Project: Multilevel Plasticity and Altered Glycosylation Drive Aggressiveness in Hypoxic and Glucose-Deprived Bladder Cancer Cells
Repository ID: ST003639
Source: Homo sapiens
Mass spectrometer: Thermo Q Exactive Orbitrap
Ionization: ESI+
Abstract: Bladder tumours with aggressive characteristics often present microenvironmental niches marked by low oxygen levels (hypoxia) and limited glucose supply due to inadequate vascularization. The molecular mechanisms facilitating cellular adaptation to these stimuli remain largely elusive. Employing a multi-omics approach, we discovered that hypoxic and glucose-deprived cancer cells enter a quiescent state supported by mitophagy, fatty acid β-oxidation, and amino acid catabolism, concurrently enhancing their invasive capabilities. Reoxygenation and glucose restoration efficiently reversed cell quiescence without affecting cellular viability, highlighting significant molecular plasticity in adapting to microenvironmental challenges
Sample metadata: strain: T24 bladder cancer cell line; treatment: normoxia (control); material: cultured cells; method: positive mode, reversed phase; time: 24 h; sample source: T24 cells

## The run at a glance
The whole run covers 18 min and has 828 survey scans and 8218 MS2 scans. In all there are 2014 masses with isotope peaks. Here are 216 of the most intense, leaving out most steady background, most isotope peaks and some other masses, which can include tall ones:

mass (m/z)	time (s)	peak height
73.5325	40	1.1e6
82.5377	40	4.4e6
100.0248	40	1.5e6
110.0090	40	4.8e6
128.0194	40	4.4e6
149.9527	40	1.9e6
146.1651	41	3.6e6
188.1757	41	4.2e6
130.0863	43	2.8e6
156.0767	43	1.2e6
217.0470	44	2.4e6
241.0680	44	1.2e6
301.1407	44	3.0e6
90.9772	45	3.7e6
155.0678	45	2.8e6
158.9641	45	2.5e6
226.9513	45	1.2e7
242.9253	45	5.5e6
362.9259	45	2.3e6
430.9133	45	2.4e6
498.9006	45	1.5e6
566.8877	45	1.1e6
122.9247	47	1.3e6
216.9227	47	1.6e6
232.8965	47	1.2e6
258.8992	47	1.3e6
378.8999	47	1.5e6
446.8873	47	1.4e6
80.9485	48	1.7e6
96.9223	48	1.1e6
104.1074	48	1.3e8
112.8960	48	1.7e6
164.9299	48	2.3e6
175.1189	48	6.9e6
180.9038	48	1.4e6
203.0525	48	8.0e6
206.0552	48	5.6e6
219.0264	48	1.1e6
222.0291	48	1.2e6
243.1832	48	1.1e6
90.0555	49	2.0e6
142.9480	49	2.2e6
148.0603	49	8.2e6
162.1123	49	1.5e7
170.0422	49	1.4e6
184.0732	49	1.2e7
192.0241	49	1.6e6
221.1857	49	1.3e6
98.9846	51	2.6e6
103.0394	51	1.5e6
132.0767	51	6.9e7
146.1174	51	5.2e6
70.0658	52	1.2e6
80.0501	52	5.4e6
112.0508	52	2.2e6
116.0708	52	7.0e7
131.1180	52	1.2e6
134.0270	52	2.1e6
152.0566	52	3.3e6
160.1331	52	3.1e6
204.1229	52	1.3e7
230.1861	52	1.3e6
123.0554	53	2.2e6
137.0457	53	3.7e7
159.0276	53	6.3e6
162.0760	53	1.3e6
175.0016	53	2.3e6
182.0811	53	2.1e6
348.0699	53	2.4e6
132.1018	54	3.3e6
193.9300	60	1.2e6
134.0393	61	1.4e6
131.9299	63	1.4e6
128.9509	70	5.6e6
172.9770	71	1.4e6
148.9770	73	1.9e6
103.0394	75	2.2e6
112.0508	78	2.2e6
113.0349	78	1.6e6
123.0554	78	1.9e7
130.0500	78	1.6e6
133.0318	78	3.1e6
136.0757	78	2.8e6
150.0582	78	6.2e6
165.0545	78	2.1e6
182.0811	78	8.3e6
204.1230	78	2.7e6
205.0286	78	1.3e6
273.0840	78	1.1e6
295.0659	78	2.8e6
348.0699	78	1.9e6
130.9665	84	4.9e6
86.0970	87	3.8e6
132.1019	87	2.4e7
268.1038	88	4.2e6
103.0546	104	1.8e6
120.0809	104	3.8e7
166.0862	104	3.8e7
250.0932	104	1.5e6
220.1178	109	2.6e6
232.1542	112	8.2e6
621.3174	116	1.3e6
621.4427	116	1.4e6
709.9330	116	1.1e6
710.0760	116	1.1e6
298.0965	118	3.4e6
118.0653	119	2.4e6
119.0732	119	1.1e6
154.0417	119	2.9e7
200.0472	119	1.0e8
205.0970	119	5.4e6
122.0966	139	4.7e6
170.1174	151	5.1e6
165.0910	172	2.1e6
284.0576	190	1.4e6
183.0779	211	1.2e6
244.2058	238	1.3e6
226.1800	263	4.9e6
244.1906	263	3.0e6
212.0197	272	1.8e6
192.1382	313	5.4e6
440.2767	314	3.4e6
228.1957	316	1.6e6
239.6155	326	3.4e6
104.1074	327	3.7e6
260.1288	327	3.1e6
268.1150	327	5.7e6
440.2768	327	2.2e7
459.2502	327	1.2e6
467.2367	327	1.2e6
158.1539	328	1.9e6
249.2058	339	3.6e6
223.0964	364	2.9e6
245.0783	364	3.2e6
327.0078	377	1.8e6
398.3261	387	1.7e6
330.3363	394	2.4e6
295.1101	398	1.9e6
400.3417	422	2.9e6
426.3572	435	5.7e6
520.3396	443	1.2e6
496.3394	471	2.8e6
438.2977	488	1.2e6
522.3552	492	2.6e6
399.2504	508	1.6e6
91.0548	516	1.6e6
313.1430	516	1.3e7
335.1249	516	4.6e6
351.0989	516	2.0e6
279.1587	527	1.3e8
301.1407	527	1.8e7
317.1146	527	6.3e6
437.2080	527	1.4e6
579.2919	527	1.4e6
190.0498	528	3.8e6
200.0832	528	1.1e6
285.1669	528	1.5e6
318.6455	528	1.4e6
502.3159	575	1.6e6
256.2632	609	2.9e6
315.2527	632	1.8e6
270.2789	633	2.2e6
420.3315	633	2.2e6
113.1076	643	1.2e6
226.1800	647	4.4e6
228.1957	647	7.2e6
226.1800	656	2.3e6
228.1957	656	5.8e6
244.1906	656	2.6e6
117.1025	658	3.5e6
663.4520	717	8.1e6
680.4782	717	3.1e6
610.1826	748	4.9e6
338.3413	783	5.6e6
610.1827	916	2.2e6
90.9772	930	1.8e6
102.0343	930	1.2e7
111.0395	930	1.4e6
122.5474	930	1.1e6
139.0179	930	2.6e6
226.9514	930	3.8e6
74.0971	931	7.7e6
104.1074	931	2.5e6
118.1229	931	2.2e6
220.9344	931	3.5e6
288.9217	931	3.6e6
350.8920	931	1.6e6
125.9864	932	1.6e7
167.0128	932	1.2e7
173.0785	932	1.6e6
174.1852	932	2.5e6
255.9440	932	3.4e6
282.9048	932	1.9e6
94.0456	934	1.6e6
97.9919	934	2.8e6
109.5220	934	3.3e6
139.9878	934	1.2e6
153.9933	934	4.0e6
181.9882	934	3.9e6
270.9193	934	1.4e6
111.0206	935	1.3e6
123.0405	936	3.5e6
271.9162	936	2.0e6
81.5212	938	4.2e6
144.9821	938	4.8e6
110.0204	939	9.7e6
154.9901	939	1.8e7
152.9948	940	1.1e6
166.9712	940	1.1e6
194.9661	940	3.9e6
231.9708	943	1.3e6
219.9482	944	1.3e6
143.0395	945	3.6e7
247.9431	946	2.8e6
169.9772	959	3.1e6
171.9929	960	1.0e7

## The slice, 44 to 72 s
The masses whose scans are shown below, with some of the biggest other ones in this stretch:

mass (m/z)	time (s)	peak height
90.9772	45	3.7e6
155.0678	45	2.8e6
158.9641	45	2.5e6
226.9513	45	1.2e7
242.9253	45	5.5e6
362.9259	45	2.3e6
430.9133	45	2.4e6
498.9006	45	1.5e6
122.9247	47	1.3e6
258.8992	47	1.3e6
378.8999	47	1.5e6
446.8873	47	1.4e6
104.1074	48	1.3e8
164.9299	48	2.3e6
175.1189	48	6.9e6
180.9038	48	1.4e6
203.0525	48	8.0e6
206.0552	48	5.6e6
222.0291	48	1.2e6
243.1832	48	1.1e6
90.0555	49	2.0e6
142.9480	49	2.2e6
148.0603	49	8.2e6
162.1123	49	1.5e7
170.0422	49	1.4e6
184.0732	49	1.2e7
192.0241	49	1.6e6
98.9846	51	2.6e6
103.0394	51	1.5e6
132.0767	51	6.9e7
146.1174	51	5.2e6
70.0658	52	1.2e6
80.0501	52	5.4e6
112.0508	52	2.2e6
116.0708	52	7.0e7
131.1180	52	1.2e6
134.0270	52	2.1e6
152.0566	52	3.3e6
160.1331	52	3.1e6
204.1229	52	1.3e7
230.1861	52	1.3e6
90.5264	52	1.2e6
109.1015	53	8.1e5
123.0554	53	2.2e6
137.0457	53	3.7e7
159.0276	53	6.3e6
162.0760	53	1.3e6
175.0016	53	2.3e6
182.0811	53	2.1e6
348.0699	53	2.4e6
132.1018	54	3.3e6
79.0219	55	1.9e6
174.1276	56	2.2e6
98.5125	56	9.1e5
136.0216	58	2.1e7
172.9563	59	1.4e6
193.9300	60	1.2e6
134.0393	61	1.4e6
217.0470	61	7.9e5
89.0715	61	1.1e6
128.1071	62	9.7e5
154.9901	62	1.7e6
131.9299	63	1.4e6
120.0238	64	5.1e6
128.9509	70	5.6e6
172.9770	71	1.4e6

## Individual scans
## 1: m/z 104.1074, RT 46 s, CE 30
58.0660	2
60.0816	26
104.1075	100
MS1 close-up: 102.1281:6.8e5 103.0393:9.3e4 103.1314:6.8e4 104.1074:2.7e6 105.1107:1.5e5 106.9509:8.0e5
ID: Best ion formula, uncertain: C5H14NO+. Possibly formed in the source. Confidence 0.86.
Fragment ions:
  m/z 58.0660 C3H8N+ (C2H6O lost)
  m/z 60.0816 C3H10N+ (C2H4O lost)
  m/z 104.1075 C5H14NO+ precursor

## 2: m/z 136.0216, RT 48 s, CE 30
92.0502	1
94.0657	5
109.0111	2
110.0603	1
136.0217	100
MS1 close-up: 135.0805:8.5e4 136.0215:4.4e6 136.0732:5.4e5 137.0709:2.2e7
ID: Best ion formula, uncertain: C7H6NS+. This scan alone may not settle the call.

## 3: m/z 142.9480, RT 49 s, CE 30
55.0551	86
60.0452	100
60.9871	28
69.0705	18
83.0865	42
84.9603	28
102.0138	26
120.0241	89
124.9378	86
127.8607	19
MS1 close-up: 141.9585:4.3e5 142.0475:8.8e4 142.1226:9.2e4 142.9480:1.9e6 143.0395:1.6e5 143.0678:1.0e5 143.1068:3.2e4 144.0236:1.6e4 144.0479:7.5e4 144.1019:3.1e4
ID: Losses from the precursor: H2O to 124.9378. No formula scored well. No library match.

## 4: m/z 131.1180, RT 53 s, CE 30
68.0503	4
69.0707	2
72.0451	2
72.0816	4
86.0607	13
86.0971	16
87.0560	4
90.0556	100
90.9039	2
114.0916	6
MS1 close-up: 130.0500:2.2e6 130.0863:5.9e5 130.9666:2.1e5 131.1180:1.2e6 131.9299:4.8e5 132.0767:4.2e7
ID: Likely formula C6H14N2O ([M+H]+, ion C6H15N2O+). Some main peaks are unassigned, so the spectrum may be mixed.

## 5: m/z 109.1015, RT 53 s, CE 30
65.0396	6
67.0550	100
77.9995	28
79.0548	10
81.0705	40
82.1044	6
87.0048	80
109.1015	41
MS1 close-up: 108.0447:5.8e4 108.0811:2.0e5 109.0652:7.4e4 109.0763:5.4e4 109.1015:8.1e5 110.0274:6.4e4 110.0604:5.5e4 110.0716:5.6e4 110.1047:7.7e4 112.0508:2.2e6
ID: Ion formula C8H13+; adduct and structure open. Confidence 1.00.
Fragment ions:
  m/z 65.0396 C5H5+ (C3H8 lost)
  m/z 67.0550 C5H7+ (C3H6 lost)
  m/z 79.0548 C6H7+ (C2H6 lost)
  m/z 81.0705 C6H9+ (C2H4 lost)
  m/z 109.1015 C8H13+ precursor

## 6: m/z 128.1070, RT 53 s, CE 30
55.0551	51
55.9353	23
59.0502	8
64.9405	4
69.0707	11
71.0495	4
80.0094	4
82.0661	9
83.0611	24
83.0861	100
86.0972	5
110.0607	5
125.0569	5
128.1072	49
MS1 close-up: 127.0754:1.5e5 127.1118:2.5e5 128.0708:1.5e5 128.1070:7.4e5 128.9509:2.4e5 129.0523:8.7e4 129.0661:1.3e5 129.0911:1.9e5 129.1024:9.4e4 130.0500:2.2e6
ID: Ion formula C7H14NO+; adduct and structure open. Confidence 1.00.
Fragment ions:
  m/z 55.0551 C4H7+ (C3H7NO lost)
  m/z 59.0502 C3H7O+ (C4H7N lost)
  m/z 69.0707 C5H9+ (C2H5NO lost)
  m/z 82.0661 C5H8N+ (C2H6O lost)
  m/z 83.0861 C6H11+ (CH3NO lost)
  m/z 86.0972 C5H12N+ (C2H2O lost)
  m/z 128.1072 C7H14NO+ precursor

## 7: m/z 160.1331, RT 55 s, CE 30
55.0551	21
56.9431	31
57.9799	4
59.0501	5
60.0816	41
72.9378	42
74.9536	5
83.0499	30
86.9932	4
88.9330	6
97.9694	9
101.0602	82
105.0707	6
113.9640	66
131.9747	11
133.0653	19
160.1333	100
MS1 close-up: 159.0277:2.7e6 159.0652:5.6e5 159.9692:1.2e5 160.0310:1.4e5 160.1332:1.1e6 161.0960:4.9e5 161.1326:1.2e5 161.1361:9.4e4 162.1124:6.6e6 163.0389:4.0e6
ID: Ion formula C8H18NO2+; adduct and structure open.

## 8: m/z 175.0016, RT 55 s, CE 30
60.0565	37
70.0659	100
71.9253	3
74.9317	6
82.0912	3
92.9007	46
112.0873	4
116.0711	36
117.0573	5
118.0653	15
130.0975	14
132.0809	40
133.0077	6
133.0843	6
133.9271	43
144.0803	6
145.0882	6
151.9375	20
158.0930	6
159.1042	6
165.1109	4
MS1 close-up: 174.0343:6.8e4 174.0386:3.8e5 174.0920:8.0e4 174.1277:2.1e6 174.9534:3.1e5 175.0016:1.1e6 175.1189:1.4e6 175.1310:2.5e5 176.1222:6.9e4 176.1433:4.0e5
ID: Ion formula C5H4KN4O+; adduct and structure open. Another ion of the same compound would help confirm this. Some main peaks are unassigned, so the spectrum may be mixed. The spectrum may be mixed.

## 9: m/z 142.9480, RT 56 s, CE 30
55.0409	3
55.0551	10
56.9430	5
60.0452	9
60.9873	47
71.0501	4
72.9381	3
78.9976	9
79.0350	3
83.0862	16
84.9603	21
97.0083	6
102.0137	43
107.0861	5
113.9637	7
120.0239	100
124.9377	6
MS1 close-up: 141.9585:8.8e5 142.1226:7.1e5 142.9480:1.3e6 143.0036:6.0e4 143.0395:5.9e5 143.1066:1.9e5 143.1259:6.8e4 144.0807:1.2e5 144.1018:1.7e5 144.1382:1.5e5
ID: No formula scored well. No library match.

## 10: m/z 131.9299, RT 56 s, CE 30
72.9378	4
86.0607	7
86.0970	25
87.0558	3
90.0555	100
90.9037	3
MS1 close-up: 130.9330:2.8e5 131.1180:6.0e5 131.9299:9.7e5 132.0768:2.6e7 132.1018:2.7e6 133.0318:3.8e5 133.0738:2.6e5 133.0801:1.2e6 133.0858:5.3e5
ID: No formula scored well. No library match. The spectrum may be mixed.

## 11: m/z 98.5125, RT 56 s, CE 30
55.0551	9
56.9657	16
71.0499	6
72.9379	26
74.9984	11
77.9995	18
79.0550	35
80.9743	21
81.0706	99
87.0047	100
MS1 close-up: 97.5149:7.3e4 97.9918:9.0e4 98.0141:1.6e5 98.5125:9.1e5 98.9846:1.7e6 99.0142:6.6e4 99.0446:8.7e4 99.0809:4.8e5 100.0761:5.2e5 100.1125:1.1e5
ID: No formula scored well. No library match. The spectrum may be mixed.

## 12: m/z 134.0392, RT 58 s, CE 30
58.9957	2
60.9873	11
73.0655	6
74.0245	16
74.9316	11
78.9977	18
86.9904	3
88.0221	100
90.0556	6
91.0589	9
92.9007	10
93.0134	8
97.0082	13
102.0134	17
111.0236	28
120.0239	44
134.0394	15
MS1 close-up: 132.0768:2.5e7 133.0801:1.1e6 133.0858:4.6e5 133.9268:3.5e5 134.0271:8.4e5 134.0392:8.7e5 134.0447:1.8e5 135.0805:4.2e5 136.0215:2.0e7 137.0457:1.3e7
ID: Fragments with one fitting formula: 73.0655 C4H9O+. No formula scored well. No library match. The spectrum may be mixed.

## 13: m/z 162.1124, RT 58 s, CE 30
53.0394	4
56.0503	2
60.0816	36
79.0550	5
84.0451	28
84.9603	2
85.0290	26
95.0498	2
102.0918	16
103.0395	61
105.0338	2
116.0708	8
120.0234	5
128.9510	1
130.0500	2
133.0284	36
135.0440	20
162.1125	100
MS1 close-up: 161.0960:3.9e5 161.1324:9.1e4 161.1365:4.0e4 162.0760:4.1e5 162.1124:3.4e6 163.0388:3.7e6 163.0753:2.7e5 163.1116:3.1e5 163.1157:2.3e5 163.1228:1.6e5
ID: Ion formula C7H16NO3+; adduct and structure open. Confidence 1.00.
Fragment ions:
  m/z 53.0394 C4H5+
  m/z 60.0816 C3H10N+
  m/z 79.0550 C6H7+
  m/z 84.0451 C4H6NO+
  m/z 85.0290 C4H5O2+
  m/z 102.0918 C5H12NO+ (C2H4O2 lost)
  m/z 103.0395 C4H7O3+ (C3H9N lost)
  m/z 116.0708 C5H10NO2+ (C2H6O lost)
  m/z 162.1125 C7H16NO3+ precursor

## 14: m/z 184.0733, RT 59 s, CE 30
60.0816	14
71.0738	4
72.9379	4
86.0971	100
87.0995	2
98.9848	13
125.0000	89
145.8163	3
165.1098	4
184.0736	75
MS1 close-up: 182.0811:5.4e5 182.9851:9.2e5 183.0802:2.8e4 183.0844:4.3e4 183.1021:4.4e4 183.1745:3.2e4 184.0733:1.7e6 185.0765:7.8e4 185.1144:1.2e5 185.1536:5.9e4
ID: Putatively Phosphocholine (C5H15NO4P, [M]+): OP(=O)(O)OCC[N+](C)(C)C. Class: Organic nitrogen compounds / Organonitrogen compounds.
Fragment ions:
  m/z 60.0816 C3H10N+ protonated trimethylamine
  m/z 86.0971 C5H12N+ (H3PO4 lost)
  m/z 98.9848 H4O4P+ (C5H11N lost)
  m/z 125.0000 C2H6O4P+ (C3H9N lost)
  m/z 184.0736 C5H15NO4P+ precursor

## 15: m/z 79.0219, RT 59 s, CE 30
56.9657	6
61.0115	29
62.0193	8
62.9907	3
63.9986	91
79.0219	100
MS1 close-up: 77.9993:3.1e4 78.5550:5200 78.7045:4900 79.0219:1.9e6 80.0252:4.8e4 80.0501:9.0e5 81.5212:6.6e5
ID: Best ion formula, uncertain: C2H7OS+. Confidence 0.90.
Ranked candidates for C2H6OS [M+H]+:
  Dimethyl sulfoxide, C[S+](C)[O-]: 0.41
  2-Mercaptoethanol, OCCS: 0.04
  other: 0.55
Fragment ions:
  m/z 61.0115 C2H5S+ (H2O lost)
  m/z 79.0219 C2H7OS+ precursor

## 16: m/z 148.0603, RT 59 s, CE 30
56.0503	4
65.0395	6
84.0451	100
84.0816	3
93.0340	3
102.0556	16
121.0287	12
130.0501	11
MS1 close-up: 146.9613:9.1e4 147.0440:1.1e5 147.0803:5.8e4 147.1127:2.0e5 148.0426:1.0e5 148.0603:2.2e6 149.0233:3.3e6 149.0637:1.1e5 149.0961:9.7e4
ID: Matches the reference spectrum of glutamic acid. Formula C5H9NO4, ion [M+H]+, structure NC(CCC(=O)O)C(=O)O.
Fragment ions:
  m/z 56.0503 C3H6N+ (C2H4O4 lost)
  m/z 84.0451 C4H6NO+ (CH2O2 + H2O lost)
  m/z 102.0556 C4H8NO2+ (CH2O2 lost)
  m/z 130.0501 C5H8NO3+ (H2O lost)

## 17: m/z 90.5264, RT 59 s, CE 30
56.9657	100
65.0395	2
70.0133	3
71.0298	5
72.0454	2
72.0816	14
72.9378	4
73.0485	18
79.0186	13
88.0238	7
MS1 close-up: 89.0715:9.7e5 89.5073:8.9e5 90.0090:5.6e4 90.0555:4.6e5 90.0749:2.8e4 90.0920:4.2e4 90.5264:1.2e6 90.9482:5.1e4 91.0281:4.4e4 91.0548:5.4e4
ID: No formula scored well. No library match.

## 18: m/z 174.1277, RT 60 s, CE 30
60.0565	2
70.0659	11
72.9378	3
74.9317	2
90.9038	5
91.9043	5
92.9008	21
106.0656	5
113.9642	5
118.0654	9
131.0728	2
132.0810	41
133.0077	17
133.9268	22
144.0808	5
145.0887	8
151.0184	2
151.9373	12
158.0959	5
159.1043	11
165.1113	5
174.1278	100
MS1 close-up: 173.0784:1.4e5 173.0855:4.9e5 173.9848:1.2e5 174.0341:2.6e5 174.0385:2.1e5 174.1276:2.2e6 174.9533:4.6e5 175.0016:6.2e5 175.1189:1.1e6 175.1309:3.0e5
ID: Ion formula C12H16N+; adduct and structure open.

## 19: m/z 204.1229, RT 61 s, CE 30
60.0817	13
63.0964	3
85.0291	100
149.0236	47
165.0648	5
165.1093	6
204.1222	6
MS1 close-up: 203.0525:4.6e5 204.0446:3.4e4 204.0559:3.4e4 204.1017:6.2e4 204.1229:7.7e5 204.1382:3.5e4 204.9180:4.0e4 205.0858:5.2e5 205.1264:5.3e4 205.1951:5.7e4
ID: Ion formula C9H18NO4+; adduct and structure open. Confidence 1.00.
Ranked candidates for C9H18NO4 [M]+:
  Acetylcarnitine, CC(=O)OC(CC(=O)O)C[N+](C)(C)C: 0.21
  other: 0.79
Fragment ions:
  m/z 60.0817 C3H10N+
  m/z 85.0291 C4H5O2+
  m/z 204.1222 C9H18NO4+ precursor

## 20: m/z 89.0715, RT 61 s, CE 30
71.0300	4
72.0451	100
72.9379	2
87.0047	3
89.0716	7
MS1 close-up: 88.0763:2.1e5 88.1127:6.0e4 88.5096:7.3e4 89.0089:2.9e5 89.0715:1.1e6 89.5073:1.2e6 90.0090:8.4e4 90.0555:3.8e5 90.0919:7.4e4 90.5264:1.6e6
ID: Likely formula C3H8N2O ([M+H]+, ion C3H9N2O+). Confidence 0.79. The spectrum may be mixed.
Ranked candidates for C3H8N2O [M+H]+:
  1,1-Dimethylurea, CN(C)C(N)=O: 0.07
  beta-alaninamide, NCCC(N)=O: 0.07
  other: 0.86
Fragment ions:
  m/z 72.0451 C3H6NO+ (NH3 lost)
  m/z 89.0716 C3H9N2O+ precursor

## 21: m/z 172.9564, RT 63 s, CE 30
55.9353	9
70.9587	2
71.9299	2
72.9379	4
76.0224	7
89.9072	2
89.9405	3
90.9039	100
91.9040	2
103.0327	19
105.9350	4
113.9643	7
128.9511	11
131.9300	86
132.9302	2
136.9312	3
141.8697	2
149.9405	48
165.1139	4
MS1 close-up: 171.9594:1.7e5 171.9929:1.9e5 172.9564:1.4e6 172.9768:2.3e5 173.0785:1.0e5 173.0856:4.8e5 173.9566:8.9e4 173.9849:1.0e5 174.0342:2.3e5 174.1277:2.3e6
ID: Reads as inorganic or metal-containing ion. Confidence 0.80.

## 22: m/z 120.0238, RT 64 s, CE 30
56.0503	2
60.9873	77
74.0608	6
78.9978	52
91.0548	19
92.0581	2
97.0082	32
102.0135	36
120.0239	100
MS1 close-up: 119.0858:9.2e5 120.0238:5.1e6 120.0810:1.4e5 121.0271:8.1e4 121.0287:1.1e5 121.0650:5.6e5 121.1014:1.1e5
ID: Losses from the precursor: H2O to 102.0135. No formula scored well. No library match.

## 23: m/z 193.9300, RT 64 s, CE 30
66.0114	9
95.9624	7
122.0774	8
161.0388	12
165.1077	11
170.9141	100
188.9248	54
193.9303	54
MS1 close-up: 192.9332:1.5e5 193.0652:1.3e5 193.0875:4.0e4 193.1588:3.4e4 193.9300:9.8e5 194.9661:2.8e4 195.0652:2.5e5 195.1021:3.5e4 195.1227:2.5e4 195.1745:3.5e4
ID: Reads as inorganic or metal-containing ion. This scan alone may not settle the call. Confidence 0.78.

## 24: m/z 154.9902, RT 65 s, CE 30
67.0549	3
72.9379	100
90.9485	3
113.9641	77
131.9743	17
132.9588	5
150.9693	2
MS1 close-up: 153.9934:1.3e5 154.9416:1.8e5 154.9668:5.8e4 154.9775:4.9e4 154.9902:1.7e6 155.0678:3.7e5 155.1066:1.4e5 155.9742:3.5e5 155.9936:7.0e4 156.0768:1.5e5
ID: Reads as inorganic or metal-containing ion. Confidence 0.80.

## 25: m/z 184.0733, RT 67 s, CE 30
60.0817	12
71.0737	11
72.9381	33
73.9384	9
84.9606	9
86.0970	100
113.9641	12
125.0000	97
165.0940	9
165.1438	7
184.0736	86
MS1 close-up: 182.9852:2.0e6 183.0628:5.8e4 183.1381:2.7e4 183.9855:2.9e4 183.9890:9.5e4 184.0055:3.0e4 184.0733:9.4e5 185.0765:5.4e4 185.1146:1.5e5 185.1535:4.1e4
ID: Ion formula C5H15NO4P+; adduct and structure open. Confidence 1.00. Likely class: Organonitrogen compounds.
Fragment ions:
  m/z 60.0817 C3H10N+
  m/z 86.0970 C5H12N+ (H3PO4 lost)
  m/z 125.0000 C2H6O4P+ (C3H9N lost)
  m/z 184.0736 C5H15NO4P+ precursor

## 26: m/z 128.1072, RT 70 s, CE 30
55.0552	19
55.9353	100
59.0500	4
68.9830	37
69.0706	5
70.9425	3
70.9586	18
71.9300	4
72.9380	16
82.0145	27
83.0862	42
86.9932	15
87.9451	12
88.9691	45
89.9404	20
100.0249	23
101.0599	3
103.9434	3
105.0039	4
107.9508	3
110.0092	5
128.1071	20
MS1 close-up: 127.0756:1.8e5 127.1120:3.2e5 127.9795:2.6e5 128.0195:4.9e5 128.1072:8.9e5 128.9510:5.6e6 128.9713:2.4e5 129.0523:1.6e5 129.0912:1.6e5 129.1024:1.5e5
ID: Best ion formula, uncertain: C7H14NO+. This scan alone may not settle the call. Some main peaks are unassigned, so the spectrum may be mixed. The spectrum may be mixed.

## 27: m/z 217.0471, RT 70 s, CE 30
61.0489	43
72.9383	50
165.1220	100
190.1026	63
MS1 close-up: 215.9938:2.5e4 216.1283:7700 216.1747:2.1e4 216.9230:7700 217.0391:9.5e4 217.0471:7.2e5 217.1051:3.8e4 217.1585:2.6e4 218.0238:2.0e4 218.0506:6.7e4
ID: Best ion formula, uncertain: C5H14O7P+. Some main peaks are unassigned, so the spectrum may be mixed.

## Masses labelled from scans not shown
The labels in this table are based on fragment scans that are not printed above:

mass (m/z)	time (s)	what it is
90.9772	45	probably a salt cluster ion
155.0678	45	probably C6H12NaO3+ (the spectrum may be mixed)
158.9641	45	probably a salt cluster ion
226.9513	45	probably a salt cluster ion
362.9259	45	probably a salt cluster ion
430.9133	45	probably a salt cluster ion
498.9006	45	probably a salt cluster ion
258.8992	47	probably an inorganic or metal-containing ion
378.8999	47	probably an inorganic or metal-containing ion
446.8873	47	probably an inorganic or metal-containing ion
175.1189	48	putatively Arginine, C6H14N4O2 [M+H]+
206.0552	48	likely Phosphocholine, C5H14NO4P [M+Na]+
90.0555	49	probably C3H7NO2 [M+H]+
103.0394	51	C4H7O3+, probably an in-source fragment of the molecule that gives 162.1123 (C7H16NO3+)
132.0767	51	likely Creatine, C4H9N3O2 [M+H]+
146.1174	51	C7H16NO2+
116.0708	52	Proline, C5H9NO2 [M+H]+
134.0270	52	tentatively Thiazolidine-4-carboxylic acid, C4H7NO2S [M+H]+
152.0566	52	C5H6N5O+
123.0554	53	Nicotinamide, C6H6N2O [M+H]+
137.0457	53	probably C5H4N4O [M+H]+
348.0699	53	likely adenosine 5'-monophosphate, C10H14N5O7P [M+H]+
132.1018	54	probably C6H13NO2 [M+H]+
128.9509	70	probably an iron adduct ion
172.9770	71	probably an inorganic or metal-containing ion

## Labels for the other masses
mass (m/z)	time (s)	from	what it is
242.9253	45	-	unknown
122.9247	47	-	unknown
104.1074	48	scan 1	tentatively C5H14NO+
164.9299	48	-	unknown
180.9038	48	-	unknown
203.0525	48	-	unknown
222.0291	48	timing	probably [M+K]+ of the molecule that gives 206.0552 (likely Phosphocholine)
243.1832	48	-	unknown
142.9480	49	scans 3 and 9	unknown
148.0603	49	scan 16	putatively glutamic acid, C5H9NO4 [M+H]+
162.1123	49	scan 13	C7H16NO3+
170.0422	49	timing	probably [M+Na]+ of the molecule that gives 148.0603 (putatively glutamic acid)
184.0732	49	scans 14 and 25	putatively Phosphocholine, C5H15NO4P [M]+
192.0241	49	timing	probably [M+2Na-H]+ of the molecule that gives 148.0603 (putatively glutamic acid)
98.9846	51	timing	probably an in-source fragment of the molecule that gives 184.0732 (putatively Phosphocholine)
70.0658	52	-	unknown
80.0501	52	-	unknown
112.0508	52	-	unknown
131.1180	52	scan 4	probably C6H14N2O [M+H]+ (the spectrum may be mixed)
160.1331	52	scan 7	probably C8H18NO2+
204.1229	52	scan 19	C9H18NO4+
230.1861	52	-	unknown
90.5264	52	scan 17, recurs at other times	unknown (perhaps background, or a peak's tail)
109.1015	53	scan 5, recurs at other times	C8H13+ (perhaps background, or a peak's tail)
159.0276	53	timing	probably [M+Na]+ of the molecule that gives 137.0457 (C5H4N4O)
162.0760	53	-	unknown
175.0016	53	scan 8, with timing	probably [M+K]+ of the molecule that gives 137.0457 (C5H4N4O)
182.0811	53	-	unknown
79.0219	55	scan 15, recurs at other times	tentatively C2H7OS+ (perhaps background, or a peak's tail)
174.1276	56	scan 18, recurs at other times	probably C12H16N+ (perhaps background, or a peak's tail)
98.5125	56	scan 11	unknown
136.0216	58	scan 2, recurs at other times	tentatively C7H6NS+ (perhaps background, or a peak's tail)
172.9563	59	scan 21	probably an inorganic or metal-containing ion
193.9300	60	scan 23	probably an inorganic or metal-containing ion
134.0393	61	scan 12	unknown
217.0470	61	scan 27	tentatively C5H14O7P+ (the spectrum may be mixed)
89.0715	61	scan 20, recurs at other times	probably C3H8N2O [M+H]+ (the spectrum may be mixed) (perhaps background, or a peak's tail)
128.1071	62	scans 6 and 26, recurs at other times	C7H14NO+ (perhaps background, or a peak's tail)
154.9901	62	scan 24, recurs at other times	probably an inorganic or metal-containing ion (perhaps background, or a peak's tail)
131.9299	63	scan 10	unknown
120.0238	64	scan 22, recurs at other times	unknown (perhaps background, or a peak's tail)

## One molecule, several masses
- At 48 s, 2 masses probably come from one molecule, likely Phosphocholine (C5H14NO4P): 206.0552 [M+Na]+ and 222.0291 [M+K]+.
- At 49 s, 2 masses probably come from one molecule, putatively Phosphocholine (C5H15NO4P): 184.0732 [M]+ and 98.9846 fragment.
- At 49 s, 3 masses probably come from one molecule, putatively glutamic acid (C5H9NO4): 148.0603 [M+H]+, 170.0422 [M+Na]+ and 192.0241 [M+2Na-H]+.
- At 53 s, 3 masses probably come from one molecule, C5H4N4O: 137.0457 [M+H]+, 159.0276 [M+Na]+ and 175.0016 [M+K]+.